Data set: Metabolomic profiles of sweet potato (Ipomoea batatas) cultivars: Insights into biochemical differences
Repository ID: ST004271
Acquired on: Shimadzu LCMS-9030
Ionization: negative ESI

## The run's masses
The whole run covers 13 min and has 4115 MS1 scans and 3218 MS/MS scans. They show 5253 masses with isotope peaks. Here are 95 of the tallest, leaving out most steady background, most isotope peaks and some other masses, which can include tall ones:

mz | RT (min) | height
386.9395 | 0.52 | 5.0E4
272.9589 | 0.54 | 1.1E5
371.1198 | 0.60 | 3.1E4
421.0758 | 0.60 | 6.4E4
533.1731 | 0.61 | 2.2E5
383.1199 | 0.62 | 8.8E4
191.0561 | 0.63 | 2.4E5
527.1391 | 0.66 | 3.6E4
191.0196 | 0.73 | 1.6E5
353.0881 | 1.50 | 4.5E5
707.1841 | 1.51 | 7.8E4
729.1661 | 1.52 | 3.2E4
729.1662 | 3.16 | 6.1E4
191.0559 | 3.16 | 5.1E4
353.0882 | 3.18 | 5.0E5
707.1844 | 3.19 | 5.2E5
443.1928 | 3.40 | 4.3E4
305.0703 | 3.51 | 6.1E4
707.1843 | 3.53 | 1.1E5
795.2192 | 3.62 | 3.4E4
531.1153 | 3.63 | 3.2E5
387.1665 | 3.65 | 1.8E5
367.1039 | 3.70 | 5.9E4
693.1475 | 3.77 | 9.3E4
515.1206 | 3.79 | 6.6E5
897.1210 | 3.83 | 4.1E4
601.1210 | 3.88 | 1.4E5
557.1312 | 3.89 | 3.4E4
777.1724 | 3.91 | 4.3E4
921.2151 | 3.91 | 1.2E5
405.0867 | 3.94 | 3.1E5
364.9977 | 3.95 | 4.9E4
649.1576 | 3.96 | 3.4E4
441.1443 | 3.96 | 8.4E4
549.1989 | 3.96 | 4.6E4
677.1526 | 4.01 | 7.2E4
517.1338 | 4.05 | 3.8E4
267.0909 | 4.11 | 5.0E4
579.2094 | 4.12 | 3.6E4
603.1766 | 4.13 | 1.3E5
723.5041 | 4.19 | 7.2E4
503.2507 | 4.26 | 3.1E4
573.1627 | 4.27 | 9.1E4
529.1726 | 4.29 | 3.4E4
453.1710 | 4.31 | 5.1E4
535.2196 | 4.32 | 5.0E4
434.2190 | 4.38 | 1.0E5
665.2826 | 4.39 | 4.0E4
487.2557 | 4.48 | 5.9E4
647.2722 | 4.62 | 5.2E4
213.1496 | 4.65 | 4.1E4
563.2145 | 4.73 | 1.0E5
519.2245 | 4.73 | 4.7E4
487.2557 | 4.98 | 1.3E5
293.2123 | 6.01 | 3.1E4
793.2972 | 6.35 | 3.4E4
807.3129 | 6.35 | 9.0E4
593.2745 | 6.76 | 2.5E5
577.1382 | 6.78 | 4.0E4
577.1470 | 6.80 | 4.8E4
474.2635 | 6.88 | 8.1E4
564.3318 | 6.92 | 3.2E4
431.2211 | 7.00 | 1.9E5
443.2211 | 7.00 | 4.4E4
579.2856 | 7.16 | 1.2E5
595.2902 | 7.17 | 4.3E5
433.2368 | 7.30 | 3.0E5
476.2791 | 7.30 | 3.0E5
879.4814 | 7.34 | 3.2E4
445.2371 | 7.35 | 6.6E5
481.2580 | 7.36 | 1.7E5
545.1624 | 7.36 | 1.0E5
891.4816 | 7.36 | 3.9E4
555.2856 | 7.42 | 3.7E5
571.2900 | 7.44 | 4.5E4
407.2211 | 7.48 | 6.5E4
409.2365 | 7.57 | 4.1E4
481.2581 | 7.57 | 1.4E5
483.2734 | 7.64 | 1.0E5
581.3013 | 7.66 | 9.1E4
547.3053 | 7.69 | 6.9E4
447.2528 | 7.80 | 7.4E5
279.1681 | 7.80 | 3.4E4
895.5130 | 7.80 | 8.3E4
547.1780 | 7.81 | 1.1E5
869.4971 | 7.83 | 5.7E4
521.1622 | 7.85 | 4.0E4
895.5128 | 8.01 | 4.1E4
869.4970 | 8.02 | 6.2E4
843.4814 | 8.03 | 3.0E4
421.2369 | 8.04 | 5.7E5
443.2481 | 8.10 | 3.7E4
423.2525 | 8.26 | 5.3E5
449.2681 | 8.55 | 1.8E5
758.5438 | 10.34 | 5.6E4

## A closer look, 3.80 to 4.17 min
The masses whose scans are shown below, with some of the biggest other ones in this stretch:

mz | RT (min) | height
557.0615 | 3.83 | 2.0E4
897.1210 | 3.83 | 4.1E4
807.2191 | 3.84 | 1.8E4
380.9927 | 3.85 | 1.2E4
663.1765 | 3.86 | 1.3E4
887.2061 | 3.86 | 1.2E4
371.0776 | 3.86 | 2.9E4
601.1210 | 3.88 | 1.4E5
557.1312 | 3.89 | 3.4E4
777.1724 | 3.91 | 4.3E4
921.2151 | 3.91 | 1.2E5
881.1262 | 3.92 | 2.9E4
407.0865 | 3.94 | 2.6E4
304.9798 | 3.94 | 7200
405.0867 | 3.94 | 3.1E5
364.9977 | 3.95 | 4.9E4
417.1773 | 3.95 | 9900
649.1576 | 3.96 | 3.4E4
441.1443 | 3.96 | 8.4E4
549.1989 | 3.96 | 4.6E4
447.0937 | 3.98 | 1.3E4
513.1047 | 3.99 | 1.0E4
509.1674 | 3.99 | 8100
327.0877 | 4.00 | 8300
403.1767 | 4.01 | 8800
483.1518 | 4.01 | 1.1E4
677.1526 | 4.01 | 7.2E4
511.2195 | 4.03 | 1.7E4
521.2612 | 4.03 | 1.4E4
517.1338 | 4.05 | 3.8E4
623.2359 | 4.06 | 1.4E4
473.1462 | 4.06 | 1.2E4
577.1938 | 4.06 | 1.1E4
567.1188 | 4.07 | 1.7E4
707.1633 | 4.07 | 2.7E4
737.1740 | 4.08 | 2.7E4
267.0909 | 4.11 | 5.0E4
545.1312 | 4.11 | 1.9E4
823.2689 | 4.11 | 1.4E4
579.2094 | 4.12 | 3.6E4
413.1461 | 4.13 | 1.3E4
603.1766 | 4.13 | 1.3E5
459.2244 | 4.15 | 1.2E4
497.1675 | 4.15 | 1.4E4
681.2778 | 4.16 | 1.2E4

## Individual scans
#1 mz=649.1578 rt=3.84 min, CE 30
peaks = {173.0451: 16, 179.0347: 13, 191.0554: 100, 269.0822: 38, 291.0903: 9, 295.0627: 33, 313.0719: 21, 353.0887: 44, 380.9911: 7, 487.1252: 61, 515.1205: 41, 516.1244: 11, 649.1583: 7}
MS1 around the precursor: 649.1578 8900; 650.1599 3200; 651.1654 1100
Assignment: [M-H]- of C33H30O14; a weak lead is O=C(C=Cc1ccc(O)c(O)c1)OC1CC(O)(C(=O)O)CC(OC(=O)C=Cc2ccc(O)c(O)c2)C1OC(=O)Cc1ccc(O)cc1 or something close to it. Confidence 0.51.
Peak assignments:
649.1583: C33H29O14- precursor
515.1205: C25H23O12-
487.1252: C24H23O11-
353.0887: C16H17O9-
313.0719: C17H13O6-
269.0822: C16H13O4-
191.0554: C7H11O6-
179.0347: C9H7O4-
173.0451: C7H9O5-

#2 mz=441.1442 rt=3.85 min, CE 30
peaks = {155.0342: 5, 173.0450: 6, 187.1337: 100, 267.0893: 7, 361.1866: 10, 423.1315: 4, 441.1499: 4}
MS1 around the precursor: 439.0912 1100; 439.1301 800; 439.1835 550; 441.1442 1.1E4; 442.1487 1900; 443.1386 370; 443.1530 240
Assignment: The ion is C17H29O11S-. This scan alone may not settle the call. Confidence 0.92.
Peak assignments:
423.1315: C17H27O10S- (H2O lost)
361.1866: C17H29O8- (SO3 lost)
267.0893: C10H19O6S-
187.1337: C10H19O3-
173.0450: C7H9O5-
155.0342: C7H7O4-

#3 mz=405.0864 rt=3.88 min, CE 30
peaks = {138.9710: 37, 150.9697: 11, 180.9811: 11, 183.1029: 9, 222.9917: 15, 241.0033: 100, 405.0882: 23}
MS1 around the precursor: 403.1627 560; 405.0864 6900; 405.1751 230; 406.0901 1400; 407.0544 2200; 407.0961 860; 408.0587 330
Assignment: Ion C16H21O10S-, likely [M-H]- of C16H22O10S; structure open.

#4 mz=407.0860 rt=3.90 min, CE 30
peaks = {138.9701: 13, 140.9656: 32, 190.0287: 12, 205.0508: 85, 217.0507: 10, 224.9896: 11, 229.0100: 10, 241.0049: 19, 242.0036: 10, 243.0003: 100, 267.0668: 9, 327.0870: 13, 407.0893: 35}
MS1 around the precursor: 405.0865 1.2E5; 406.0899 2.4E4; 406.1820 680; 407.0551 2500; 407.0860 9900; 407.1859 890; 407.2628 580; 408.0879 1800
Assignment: Best ion formula, uncertain: C16H21O10S-. What was isolated is the M+2 isotope of that ion.

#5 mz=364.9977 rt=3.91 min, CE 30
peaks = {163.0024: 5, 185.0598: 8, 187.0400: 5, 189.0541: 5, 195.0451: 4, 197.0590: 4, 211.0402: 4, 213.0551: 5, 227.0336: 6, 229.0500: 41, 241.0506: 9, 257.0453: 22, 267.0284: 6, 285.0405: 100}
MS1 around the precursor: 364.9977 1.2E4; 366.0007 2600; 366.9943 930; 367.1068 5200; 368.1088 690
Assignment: The ion is C15H9O9S-. Confidence 1.00.
Peak assignments:
285.0405: C15H9O6- (SO3 lost)
257.0453: C14H9O5-
241.0506: C14H9O4-
229.0500: C13H9O4-
227.0336: C13H7O4-
213.0551: C13H9O3-
211.0402: C13H7O3-
195.0451: C13H7O2-
187.0400: C11H7O3-
185.0598: C12H9O2-

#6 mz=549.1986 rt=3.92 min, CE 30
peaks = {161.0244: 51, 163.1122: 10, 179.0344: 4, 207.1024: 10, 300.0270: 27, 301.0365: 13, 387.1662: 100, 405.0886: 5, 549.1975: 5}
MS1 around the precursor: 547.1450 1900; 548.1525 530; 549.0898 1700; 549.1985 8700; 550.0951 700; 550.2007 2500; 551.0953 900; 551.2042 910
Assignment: The ion is C27H33O12-. Confidence 0.99.
Peak assignments:
549.1975: C27H33O12- precursor
387.1662: C18H27O9-
300.0270: C15H8O7-•
207.1024: C12H15O3-
179.0344: C9H7O4-
163.1122: C11H15O-
161.0244: C9H5O3-

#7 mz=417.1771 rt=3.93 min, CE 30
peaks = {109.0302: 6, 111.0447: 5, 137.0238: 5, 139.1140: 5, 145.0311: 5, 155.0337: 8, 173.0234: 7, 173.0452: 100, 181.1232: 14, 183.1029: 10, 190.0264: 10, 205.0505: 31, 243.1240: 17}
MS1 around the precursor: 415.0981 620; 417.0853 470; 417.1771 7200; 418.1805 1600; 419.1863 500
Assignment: Best ion formula, uncertain: C19H29O10-. Confidence 0.74.
Peak assignments:
243.1240: C12H19O5-
205.0505: C11H9O4-
183.1029: C10H15O3-
181.1232: C11H17O2-
173.0452: C7H9O5-
155.0337: C7H7O4-
137.0238: C7H5O3-
111.0447: C6H7O2-
109.0302: C6H5O2-

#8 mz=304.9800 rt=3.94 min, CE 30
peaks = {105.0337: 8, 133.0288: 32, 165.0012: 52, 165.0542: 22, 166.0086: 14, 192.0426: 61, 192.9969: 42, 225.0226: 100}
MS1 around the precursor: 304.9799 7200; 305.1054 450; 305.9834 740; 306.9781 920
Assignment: Ion C10H9O7S2-, likely [M-H]- of C10H10O7S2; structure open. Confidence 0.92.
Peak assignments:
225.0226: C10H9O4S- (SO3 lost)
192.9969: C9H5O3S-
192.0426: C10H8O4-•
166.0086: C8H6O2S-•
165.0012: C8H5O2S-
133.0288: C8H5O2-
105.0337: C7H5O-

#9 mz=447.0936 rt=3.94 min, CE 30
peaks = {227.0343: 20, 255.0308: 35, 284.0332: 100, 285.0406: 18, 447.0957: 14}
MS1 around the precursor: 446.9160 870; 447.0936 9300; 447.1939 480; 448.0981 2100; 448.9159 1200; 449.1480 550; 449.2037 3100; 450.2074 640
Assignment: Kaempferol-3-O-glucoside, C21H20O11, [M-H]-, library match (level 2). SMILES c1(O)cc(O)c2c(=O)c(OC3OC(CO)C(O)C(O)C3O)c(-c3ccc(O)cc3)oc2c1 Isomers are not excluded.
Peak assignments:
447.0957: C21H19O11- precursor
285.0406: C15H9O6-
284.0332: C15H8O6-•
227.0343: C13H7O4-

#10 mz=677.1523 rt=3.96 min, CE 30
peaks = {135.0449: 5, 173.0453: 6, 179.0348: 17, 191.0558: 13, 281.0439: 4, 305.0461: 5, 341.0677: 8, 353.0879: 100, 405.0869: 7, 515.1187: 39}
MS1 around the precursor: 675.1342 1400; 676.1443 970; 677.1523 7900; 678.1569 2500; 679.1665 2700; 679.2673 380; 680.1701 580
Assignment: Formula C34H30O15, ion [M-H]-. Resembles 3,4,5-tricaffeoylquinic acid (O=C(C=Cc1ccc(O)c(O)c1)OC1CC(O)(C(=O)O)CC(OC(=O)C=Cc2ccc(O)c(O)c2)C1OC(=O)C=Cc1ccc(O)c(O)c1) but not peak for peak; possibly an isomer.
Peak assignments:
515.1187: C25H23O12-
353.0879: C16H17O9-
191.0558: C7H11O6-
179.0348: C9H7O4-
173.0453: C7H9O5-
135.0449: C8H7O2-

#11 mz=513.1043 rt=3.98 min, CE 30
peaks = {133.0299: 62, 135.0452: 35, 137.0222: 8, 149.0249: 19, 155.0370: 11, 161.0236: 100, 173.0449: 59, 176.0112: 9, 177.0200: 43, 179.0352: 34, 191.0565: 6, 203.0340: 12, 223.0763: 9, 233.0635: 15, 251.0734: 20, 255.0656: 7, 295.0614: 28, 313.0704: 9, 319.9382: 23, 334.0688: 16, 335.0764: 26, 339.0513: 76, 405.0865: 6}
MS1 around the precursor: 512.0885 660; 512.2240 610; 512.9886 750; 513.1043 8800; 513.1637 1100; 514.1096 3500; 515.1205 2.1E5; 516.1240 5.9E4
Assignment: Ion C25H21O12-, likely [M-H]- of C25H22O12; structure open. Confidence 0.98.
Peak assignments:
339.0513: C18H11O7-
335.0764: C16H15O8-
334.0688: C16H14O8-•
313.0704: C17H13O6-
295.0614: C17H11O5-
255.0656: C15H11O4-
223.0763: C15H11O2-
203.0340: C11H7O4-
191.0565: C7H11O6-
179.0352: C9H7O4-
173.0449: C7H9O5-
161.0236: C9H5O3-
149.0249: C8H5O3-
135.0452: C8H7O2-
133.0299: C8H5O2-

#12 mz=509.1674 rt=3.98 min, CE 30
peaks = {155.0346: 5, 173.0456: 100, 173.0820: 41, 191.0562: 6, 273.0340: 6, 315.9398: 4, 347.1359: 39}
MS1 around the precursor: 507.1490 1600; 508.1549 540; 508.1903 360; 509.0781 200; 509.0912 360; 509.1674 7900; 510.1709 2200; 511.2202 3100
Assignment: Ion C24H29O12-, likely [M-H]- of C24H30O12; structure open. Confidence 0.99.
Peak assignments:
347.1359: C15H23O9-
191.0562: C7H11O6-
173.0820: C8H13O4-
173.0456: C7H9O5-
155.0346: C7H7O4-

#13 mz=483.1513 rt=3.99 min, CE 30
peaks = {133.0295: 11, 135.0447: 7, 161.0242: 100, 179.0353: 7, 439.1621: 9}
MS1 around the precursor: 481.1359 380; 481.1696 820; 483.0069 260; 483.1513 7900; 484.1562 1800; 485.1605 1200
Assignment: Ion C22H27O12-, likely [M-H]- of C22H28O12; structure open. Confidence 0.98. Class: Cinnamic acids and derivatives.
Peak assignments:
439.1621: C21H27O10- (CO2 lost)
179.0353: C9H7O4-
161.0242: C9H5O3-
135.0447: C8H7O2-
133.0295: C8H5O2-

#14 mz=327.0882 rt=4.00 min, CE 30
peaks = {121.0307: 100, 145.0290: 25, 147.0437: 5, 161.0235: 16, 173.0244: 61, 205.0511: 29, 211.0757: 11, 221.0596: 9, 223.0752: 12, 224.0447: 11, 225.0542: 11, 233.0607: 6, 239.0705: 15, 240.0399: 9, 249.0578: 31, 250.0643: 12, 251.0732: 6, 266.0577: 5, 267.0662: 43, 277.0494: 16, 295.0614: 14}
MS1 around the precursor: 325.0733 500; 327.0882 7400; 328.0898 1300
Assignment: The ion is C18H15O6-. Confidence 0.99.
Peak assignments:
295.0614: C17H11O5- (CH4O lost)
277.0494: C17H9O4-
267.0662: C16H11O4- (C2H4O2 lost)
250.0643: C16H10O3-•
239.0705: C15H11O3- (C3H4O3 lost)
233.0607: C16H9O2- (C2H6O4 lost)
225.0542: C14H9O3-
223.0752: C15H11O2-
221.0596: C15H9O2-
211.0757: C14H11O2-
205.0511: C11H9O4-
161.0235: C9H5O3-
145.0290: C9H5O2-

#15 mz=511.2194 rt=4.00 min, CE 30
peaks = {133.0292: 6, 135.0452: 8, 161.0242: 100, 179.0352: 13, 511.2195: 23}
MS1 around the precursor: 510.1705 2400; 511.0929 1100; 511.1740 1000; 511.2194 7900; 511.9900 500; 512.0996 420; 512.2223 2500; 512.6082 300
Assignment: Ion C25H35O11-, likely [M-H]- of C25H36O11; structure open. Confidence 0.99.
Peak assignments:
511.2195: C25H35O11- precursor
179.0352: C9H7O4-
161.0242: C9H5O3-
135.0452: C8H7O2-
133.0292: C8H5O2-

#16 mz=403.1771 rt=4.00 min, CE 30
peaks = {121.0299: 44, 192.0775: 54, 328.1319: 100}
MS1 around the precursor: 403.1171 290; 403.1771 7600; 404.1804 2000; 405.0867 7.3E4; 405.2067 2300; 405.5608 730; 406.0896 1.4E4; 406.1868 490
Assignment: [M+CH3COO]- of C20H24O5; a weak lead is 3,4-Divanillyltetrahydrofuran, COc1cc(CC2COCC2Cc2ccc(O)c(OC)c2)ccc1O or something close to it. Confidence 0.51.
Peak assignments:
328.1319: C19H20O5-•
121.0299: C7H5O2-
Structure candidates for C20H24O5 [M+CH3COO]-, most likely first:
3,4-Divanillyltetrahydrofuran, COc1cc(CC2COCC2Cc2ccc(O)c(OC)c2)ccc1O: 0.40
COc1cc(CC2(Cc3ccc(O)c(OC)c3)CCCO2)ccc1O: 0.11
COc1cc(CC2(Cc3ccc(O)c(OC)c3)CCOC2)ccc1O: 0.03
other: 0.46

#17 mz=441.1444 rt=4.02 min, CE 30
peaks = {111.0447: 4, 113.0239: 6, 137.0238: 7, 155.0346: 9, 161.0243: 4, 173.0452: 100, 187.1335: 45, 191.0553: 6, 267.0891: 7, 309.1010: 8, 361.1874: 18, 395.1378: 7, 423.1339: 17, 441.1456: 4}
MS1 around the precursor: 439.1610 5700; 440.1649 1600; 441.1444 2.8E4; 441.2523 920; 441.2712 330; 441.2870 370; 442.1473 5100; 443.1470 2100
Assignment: The ion is C17H29O11S-. Confidence 0.95.
Peak assignments:
441.1456: C17H29O11S- precursor
423.1339: C17H27O10S- (H2O lost)
395.1378: C16H27O9S- (CH2O2 lost)
361.1874: C17H29O8- (SO3 lost)
309.1010: C12H21O7S-
267.0891: C10H19O6S-
191.0553: C7H11O6-
187.1335: C10H19O3-
173.0452: C7H9O5-
161.0243: C9H5O3-
155.0346: C7H7O4-
137.0238: C7H5O3-
113.0239: C5H5O3-
111.0447: C6H7O2-

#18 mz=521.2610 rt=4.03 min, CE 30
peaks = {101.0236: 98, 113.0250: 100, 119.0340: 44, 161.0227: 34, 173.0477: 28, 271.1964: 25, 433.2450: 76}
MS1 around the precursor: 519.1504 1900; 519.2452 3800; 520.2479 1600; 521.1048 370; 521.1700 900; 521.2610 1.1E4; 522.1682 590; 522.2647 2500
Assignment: The ion is C24H41O12-. Confidence 0.94.
Peak assignments:
433.2450: C21H37O9- (C3H4O3 lost)
119.0340: C4H7O4-
113.0250: C5H5O3-
101.0236: C4H5O3-

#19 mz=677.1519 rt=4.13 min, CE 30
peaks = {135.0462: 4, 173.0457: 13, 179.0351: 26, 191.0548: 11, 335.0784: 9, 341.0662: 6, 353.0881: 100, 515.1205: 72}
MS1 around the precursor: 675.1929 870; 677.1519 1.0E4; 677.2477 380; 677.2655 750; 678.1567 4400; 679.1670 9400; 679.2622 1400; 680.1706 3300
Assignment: 3,4,5-tricaffeoylquinic acid, C34H30O15, [M-H]-, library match (level 2). SMILES O=C(C=Cc1ccc(O)c(O)c1)OC1CC(O)(C(=O)O)CC(OC(=O)C=Cc2ccc(O)c(O)c2)C1OC(=O)C=Cc1ccc(O)c(O)c1.
Peak assignments:
515.1205: C25H23O12-
353.0881: C16H17O9-
191.0548: C7H11O6- quinate
179.0351: C9H7O4- caffeate
173.0457: C7H9O5-

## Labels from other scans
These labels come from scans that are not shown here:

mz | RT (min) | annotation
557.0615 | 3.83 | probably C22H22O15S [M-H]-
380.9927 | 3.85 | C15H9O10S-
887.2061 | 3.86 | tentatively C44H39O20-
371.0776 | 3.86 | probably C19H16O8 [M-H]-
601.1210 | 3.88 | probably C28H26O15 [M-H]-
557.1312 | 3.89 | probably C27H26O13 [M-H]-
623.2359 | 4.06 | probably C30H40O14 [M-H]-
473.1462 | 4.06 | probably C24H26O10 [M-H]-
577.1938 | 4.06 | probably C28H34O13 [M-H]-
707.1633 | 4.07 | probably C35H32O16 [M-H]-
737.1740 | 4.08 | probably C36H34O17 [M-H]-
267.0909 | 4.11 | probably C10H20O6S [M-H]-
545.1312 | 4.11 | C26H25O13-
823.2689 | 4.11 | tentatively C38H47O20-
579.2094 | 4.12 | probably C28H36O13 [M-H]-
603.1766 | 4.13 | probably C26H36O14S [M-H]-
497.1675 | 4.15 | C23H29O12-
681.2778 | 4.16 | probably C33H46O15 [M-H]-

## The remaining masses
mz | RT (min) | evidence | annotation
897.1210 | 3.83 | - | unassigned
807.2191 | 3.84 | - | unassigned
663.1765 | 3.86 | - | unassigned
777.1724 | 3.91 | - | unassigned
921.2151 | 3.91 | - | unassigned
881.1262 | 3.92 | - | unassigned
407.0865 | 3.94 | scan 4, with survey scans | probably an isotope peak of 405.0867
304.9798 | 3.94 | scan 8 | probably C10H10O7S2 [M-H]-
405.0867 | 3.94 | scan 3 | probably C16H22O10S [M-H]-
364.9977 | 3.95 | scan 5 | C15H9O9S-
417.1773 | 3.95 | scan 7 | tentatively C19H29O10-
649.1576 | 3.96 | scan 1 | tentatively O=C(C=Cc1ccc(O)c(O)c1)OC1CC(O)(C(=O)O)CC(OC(=O)C=Cc2ccc(O)c(O)c2)C1OC(=O)Cc1ccc(O)cc1 or an isomer, C33H30O14 [M-H]-
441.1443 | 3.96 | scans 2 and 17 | probably C17H29O11S-
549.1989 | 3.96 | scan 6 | C27H33O12-
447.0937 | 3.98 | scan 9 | putatively Kaempferol-3-O-glucoside or an isomer, C21H20O11 [M-H]-
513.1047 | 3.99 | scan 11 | probably C25H22O12 [M-H]-
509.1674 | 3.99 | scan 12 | probably C24H30O12 [M-H]-
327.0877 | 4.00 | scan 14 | C18H15O6-
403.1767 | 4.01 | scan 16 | tentatively 3,4-Divanillyltetrahydrofuran or an isomer, C20H24O5 [M+CH3COO]-
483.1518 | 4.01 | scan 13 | probably C22H28O12 [M-H]-
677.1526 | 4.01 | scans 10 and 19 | putatively 3,4,5-tricaffeoylquinic acid, C34H30O15 [M-H]-
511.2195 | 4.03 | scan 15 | probably C25H36O11 [M-H]-
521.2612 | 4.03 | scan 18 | C24H41O12-
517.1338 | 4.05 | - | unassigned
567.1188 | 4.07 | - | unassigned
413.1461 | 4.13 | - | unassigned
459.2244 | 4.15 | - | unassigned